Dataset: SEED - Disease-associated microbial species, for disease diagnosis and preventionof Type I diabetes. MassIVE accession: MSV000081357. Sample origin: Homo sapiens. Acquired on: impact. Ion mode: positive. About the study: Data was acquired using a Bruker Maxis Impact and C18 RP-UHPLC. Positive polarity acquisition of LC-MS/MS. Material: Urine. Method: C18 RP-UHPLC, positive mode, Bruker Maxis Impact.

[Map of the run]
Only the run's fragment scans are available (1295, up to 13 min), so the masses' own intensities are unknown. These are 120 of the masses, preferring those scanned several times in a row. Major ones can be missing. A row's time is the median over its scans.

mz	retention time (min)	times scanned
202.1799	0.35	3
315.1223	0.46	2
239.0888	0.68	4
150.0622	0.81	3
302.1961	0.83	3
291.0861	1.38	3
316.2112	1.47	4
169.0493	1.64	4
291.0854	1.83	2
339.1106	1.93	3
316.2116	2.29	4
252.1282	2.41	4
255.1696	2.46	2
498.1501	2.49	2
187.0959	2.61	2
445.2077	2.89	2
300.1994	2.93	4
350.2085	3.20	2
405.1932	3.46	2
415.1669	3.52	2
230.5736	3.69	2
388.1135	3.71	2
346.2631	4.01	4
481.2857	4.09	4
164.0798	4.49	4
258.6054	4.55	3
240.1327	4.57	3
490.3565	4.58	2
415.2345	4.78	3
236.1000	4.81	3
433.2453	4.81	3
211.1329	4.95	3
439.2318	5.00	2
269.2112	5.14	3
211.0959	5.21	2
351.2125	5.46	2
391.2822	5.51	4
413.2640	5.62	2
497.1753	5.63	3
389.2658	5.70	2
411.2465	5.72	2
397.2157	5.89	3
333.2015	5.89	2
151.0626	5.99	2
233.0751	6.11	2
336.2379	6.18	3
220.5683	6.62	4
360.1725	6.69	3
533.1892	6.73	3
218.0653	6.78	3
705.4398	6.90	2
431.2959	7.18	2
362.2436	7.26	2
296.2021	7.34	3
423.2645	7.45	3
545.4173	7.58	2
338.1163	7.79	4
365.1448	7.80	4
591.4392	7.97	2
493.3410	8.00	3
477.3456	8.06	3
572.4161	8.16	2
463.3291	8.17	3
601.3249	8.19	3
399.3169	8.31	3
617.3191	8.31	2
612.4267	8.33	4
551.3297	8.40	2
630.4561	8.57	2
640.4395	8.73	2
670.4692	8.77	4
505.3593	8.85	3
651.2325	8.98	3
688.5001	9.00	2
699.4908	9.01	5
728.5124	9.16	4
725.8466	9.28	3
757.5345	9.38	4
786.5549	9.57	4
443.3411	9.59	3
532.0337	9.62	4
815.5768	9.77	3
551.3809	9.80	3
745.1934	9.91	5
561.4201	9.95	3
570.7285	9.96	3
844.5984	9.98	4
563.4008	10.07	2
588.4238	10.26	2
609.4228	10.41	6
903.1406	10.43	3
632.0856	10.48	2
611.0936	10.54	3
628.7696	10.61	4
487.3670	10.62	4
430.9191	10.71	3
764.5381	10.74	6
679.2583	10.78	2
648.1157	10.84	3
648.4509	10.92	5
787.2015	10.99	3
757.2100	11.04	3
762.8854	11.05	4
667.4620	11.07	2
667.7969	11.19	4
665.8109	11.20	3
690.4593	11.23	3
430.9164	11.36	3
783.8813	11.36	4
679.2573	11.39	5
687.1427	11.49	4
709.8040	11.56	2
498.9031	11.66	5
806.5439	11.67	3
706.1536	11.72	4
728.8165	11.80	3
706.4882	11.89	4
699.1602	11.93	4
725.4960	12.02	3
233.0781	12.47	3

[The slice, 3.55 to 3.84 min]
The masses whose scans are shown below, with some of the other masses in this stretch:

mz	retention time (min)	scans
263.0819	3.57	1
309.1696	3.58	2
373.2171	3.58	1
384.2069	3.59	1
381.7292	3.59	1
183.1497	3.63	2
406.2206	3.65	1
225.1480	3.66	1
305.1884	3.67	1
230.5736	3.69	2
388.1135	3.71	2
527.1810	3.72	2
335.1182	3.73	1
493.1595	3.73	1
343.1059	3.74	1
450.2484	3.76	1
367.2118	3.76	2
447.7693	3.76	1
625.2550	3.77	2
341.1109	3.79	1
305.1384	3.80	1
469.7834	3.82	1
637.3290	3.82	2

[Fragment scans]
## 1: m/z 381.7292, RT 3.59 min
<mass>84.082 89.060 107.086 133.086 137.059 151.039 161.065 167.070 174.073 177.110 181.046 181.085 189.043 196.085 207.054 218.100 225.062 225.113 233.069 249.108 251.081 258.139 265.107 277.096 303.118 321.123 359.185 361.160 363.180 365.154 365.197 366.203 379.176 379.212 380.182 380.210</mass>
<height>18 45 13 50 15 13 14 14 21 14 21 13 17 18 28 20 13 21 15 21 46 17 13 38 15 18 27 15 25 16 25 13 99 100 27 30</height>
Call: Low-mass fragments fit 89.060 C4H9O2+, 84.082 C5H10N+. Commonly read as 89.060 (polyethylene glycol unit), 84.082 (lysine or pipecolate immonium), though other structures fit.

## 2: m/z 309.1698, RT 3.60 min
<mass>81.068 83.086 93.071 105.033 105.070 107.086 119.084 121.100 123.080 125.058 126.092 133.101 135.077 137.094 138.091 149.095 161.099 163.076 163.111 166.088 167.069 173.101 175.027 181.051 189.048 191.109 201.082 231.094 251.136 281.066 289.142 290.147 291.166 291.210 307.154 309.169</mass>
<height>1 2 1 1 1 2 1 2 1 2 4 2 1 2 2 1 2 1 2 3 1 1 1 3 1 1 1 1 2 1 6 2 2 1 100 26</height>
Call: Ion formula probably C15H26NaO5+. This scan alone may not settle the call.

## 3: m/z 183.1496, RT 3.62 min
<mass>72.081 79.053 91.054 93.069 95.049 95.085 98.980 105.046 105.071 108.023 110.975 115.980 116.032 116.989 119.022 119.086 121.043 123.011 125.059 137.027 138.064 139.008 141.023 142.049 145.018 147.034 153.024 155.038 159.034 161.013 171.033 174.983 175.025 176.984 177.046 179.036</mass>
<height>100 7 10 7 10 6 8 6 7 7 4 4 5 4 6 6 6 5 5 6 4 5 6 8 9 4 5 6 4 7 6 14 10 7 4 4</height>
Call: Ion formula probably C10H19N2O+. Estimated probability 0.53.
Fragment ions: 119.086: C9H11+; 105.071: C8H9+; 95.085: C7H11+; 95.049: C6H7O+; 93.069: C7H9+; 91.054: C7H7+; 79.053: C6H7+; 72.081: C4H10N+

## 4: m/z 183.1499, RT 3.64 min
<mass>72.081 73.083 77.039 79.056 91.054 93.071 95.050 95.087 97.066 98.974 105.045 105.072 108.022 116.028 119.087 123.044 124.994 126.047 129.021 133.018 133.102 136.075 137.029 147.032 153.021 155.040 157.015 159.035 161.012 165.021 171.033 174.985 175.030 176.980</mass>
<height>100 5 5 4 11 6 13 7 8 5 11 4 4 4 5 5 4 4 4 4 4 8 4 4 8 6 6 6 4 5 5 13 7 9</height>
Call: Ion formula probably C10H19N2O+. Estimated probability 0.53.
Fragment ions: 119.087: C9H11+; 105.072: C8H9+; 97.066: C6H9O+; 95.087: C7H11+; 95.050: C6H7O+; 93.071: C7H9+; 91.054: C7H7+; 79.056: C6H7+; 77.039: C6H5+; 72.081: C4H10N+

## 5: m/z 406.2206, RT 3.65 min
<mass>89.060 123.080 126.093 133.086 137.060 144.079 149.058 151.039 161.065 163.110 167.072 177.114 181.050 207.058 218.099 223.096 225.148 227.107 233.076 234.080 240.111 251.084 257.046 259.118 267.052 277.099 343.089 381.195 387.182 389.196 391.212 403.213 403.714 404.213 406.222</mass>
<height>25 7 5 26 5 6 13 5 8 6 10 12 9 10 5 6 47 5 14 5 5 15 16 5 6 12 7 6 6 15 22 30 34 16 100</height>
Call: Precursor loses NH3 to 389.196. Low-mass fragments fit 126.093 C7H12NO+, 89.060 C4H9O2+. Commonly read as 89.060 (polyethylene glycol unit), though other structures fit.

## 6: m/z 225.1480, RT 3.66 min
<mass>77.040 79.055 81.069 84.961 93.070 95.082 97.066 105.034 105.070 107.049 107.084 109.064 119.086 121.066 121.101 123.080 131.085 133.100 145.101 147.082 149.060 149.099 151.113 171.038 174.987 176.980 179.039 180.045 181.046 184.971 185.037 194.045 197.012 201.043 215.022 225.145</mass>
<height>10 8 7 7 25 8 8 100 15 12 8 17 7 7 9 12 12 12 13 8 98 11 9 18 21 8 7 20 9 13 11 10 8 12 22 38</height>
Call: Ion formula probably C13H21O3+. Estimated probability 0.71.
Fragment ions: 151.113: C10H15O+; 147.082: C10H11O+; 145.101: C11H13+; 133.100: C10H13+; 131.085: C10H11+; 123.080: C8H11O+; 121.101: C9H13+; 121.066: C8H9O+; 119.086: C9H11+; 109.064: C7H9O+; 107.049: C7H7O+; 105.070: C8H9+; 105.034: C7H5O+; 97.066: C6H9O+; 93.070: C7H9+; 81.069: C6H9+; 79.055: C6H7+; 77.040: C6H5+

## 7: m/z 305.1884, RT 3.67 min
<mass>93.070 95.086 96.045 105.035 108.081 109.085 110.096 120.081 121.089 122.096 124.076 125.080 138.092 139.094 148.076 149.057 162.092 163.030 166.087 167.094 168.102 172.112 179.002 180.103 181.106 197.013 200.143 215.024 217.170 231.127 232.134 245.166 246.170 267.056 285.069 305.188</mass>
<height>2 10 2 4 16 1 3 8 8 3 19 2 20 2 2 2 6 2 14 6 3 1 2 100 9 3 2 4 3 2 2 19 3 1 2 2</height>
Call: Ion formula C17H25N2O3+; adduct and structure open. Estimated probability 0.98.
Fragment ions: 305.188: precursor; 245.166: C15H21N2O+; 180.103: C10H14NO2+; 166.087: C9H12NO2+; 162.092: C10H12NO+; 138.092: C8H12NO+; 124.076: C7H10NO+; 120.081: C8H10N+; 108.081: C7H10N+; 105.035: C7H5O+; 95.086: C7H11+

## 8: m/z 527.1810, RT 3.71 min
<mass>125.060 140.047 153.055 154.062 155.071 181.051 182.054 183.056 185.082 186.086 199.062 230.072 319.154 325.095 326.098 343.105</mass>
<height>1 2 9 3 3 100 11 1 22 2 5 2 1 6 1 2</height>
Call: Tentatively COc1cc(C(=O)OCC2OC(Oc3cc(OC)c(OC)c(OC)c3)C(O)C(O)C2O)cc(OC)c1O or a related isomer (C24H30O13, [M+H]+). Estimated probability 0.53.
Fragment ions: 325.095: C15H17O8+; 199.062: C9H11O5+; 185.082: C9H13O4+; 181.051: C9H9O4+; 153.055: C8H9O3+
Structure candidates for C24H30O13 [M+H]+, most likely first: COc1cc(C(=O)OCC2OC(Oc3cc(OC)c(OC)c(OC)c3)C(O)C(O)C2O)cc(OC)c1O 0.12; COc1cc(OC)c(OC2OC(COC(=O)c3cc(OC)c(O)c(OC)c3)C(O)C(O)C2O)c(OC)c1 (in silico) 0.04; something else 0.84

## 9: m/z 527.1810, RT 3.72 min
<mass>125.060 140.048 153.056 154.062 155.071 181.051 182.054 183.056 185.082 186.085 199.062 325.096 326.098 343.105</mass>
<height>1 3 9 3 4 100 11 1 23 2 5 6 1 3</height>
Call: Tentatively COc1cc(C(=O)OCC2OC(Oc3cc(OC)c(OC)c(OC)c3)C(O)C(O)C2O)cc(OC)c1O or a related isomer (C24H30O13, [M+H]+). Estimated probability 0.53. Class: Tannins.
Fragment ions: 325.096: C15H17O8+; 199.062: C9H11O5+; 185.082: C9H13O4+; 181.051: C9H9O4+; 153.056: C8H9O3+
Structure candidates for C24H30O13 [M+H]+, most likely first: COc1cc(C(=O)OCC2OC(Oc3cc(OC)c(OC)c(OC)c3)C(O)C(O)C2O)cc(OC)c1O 0.12; COc1cc(OC)c(OC2OC(COC(=O)c3cc(OC)c(O)c(OC)c3)C(O)C(O)C2O)c(OC)c1 (in silico) 0.04; something else 0.84

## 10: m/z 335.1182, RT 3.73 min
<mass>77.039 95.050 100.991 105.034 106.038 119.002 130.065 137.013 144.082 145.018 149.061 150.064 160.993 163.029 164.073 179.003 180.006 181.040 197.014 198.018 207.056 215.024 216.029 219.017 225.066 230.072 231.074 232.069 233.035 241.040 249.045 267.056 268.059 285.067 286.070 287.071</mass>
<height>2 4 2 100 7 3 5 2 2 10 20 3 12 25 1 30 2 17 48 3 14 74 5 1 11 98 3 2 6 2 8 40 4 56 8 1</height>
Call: Precursor loses C5H8 to 267.056. Candidate ion formulas, none certain: C15H19N4O3S+, score 0.35.

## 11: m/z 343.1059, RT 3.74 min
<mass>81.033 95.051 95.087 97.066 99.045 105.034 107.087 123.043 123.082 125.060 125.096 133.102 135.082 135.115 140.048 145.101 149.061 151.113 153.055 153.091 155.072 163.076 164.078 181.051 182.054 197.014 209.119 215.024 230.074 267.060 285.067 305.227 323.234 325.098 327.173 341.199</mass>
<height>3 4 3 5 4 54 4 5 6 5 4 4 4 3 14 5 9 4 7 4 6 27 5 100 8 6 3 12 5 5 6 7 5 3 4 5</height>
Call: Tentatively COc1cc(C(=O)OCC2OC(O)C(O)C(O)C2O)cc(OC)c1O or a related isomer (C15H20O10, [M+H-H2O]+). Estimated probability 0.50.
Fragment ions: 181.051: C9H9O4+; 163.076: C10H11O2+; 155.072: C8H11O3+; 153.091: C9H13O2+; 153.055: C8H9O3+; 149.061: C9H9O2+; 145.101: C11H13+; 135.082: C9H11O+; 125.060: C7H9O2+; 123.082: C8H11O+; 123.043: C7H7O2+; 105.034: C7H5O+; 99.045: C5H7O2+; 97.066: C6H9O+
Structure candidates for C15H20O10 [M+H-H2O]+, most likely first: COc1cc(C(=O)OCC2OC(O)C(O)C(O)C2O)cc(OC)c1O 0.29; Benzoic acid + 1O, 2MeO, O-Hex, COc1cc(C(=O)OC2OC(CO)C(O)C(O)C2O)cc(OC)c1O 0.08; COc1cc(C(=O)OC2C(O)OC(CO)C(O)C2O)cc(OC)c1O 0.05; COc1cc(C(=O)OC2C(O)C(O)OC(CO)C2O)cc(OC)c1O (in silico) 0.04; something else 0.54

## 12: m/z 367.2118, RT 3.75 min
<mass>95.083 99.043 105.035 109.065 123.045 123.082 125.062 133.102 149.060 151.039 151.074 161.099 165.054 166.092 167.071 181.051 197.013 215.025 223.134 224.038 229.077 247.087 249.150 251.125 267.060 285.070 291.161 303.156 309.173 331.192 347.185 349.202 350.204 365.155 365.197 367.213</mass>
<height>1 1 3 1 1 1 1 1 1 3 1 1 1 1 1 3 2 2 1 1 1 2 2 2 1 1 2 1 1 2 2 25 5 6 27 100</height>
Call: Ion formula probably C18H32NaO6+.

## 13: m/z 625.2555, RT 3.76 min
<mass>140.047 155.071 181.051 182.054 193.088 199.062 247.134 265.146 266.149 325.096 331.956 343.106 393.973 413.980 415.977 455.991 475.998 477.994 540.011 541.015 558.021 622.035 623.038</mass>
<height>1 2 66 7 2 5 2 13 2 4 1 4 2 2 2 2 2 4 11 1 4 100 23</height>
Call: Ion formula probably C30H41O14+. Much of the strong signal is not assigned to this ion.

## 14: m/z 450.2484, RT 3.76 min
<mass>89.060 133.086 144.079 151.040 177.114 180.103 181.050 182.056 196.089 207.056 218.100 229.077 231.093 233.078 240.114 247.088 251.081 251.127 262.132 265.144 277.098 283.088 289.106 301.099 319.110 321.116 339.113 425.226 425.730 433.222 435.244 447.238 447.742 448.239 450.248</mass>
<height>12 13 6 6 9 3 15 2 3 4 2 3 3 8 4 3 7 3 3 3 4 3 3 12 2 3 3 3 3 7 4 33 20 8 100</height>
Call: Precursor loses NH3 to 433.222. Low-mass fragments fit 89.060 C4H9O2+. Commonly read as 89.060 (polyethylene glycol unit), though other structures fit.

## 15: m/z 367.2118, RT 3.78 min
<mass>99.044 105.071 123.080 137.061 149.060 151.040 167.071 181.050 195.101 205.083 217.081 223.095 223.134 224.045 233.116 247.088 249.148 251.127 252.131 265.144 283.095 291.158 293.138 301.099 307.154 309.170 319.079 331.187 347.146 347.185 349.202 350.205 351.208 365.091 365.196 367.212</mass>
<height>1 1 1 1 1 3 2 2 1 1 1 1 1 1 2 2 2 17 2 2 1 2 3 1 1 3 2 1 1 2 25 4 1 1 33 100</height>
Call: Ion formula probably C18H32NaO6+. This scan alone may not settle the call. Estimated probability 0.71.
Fragment ions: 367.212: precursor; 349.202: C18H30NaO5+; 307.154: C15H24NaO5+; 293.138: C14H22NaO5+; 251.127: C12H20NaO4+; 233.116: C12H18NaO3+; 181.050: C9H9O4+; 167.071: C9H11O3+; 151.040: C8H7O3+

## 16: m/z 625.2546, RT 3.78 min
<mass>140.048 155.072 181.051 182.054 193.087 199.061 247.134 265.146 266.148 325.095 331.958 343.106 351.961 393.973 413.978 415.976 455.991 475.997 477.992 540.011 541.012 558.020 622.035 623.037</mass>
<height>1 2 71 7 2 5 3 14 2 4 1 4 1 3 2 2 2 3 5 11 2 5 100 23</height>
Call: Ion formula probably C30H41O14+. Much of the strong signal is not assigned to this ion.

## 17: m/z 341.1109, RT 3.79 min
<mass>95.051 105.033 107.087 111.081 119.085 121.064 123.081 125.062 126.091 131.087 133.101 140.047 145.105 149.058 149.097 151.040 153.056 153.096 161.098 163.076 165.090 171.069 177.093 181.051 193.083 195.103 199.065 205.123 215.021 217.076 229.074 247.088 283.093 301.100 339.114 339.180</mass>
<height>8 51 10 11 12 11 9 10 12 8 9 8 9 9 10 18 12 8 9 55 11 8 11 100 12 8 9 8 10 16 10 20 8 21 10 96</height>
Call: Low-mass fragments fit 125.062 C7H9O2+, 107.087 C8H11+.

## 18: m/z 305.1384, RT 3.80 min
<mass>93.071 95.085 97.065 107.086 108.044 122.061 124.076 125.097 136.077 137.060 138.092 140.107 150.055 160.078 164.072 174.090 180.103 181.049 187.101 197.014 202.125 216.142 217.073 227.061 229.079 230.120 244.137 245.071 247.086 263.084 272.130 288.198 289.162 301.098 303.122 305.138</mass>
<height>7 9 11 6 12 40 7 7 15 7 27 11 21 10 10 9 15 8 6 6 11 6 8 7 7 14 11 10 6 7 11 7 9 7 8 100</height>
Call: Low-mass fragments fit 93.071 C7H9+.

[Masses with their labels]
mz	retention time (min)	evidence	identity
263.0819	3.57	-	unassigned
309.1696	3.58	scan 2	tentatively C15H26NaO5+
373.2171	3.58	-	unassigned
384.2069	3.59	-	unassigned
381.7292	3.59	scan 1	unassigned
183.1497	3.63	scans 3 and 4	tentatively C10H19N2O+
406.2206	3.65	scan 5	unassigned
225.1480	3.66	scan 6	tentatively C13H21O3+
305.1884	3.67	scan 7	C17H25N2O3+
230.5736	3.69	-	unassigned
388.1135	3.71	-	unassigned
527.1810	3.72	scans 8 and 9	tentatively COc1cc(C(=O)OCC2OC(Oc3cc(OC)c(OC)c(OC)c3)C(O)C(O)C2O)cc(OC)c1O or an isomer, C24H30O13 [M+H]+
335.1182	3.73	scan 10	unassigned
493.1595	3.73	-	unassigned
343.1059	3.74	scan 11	tentatively COc1cc(C(=O)OCC2OC(O)C(O)C(O)C2O)cc(OC)c1O or an isomer, C15H20O10 [M+H-H2O]+
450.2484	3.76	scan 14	unassigned
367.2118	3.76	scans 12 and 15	tentatively C18H32NaO6+
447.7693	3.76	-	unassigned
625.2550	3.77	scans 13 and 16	tentatively C30H41O14+ (the spectrum may be mixed)
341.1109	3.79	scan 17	unassigned
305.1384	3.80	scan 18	unassigned
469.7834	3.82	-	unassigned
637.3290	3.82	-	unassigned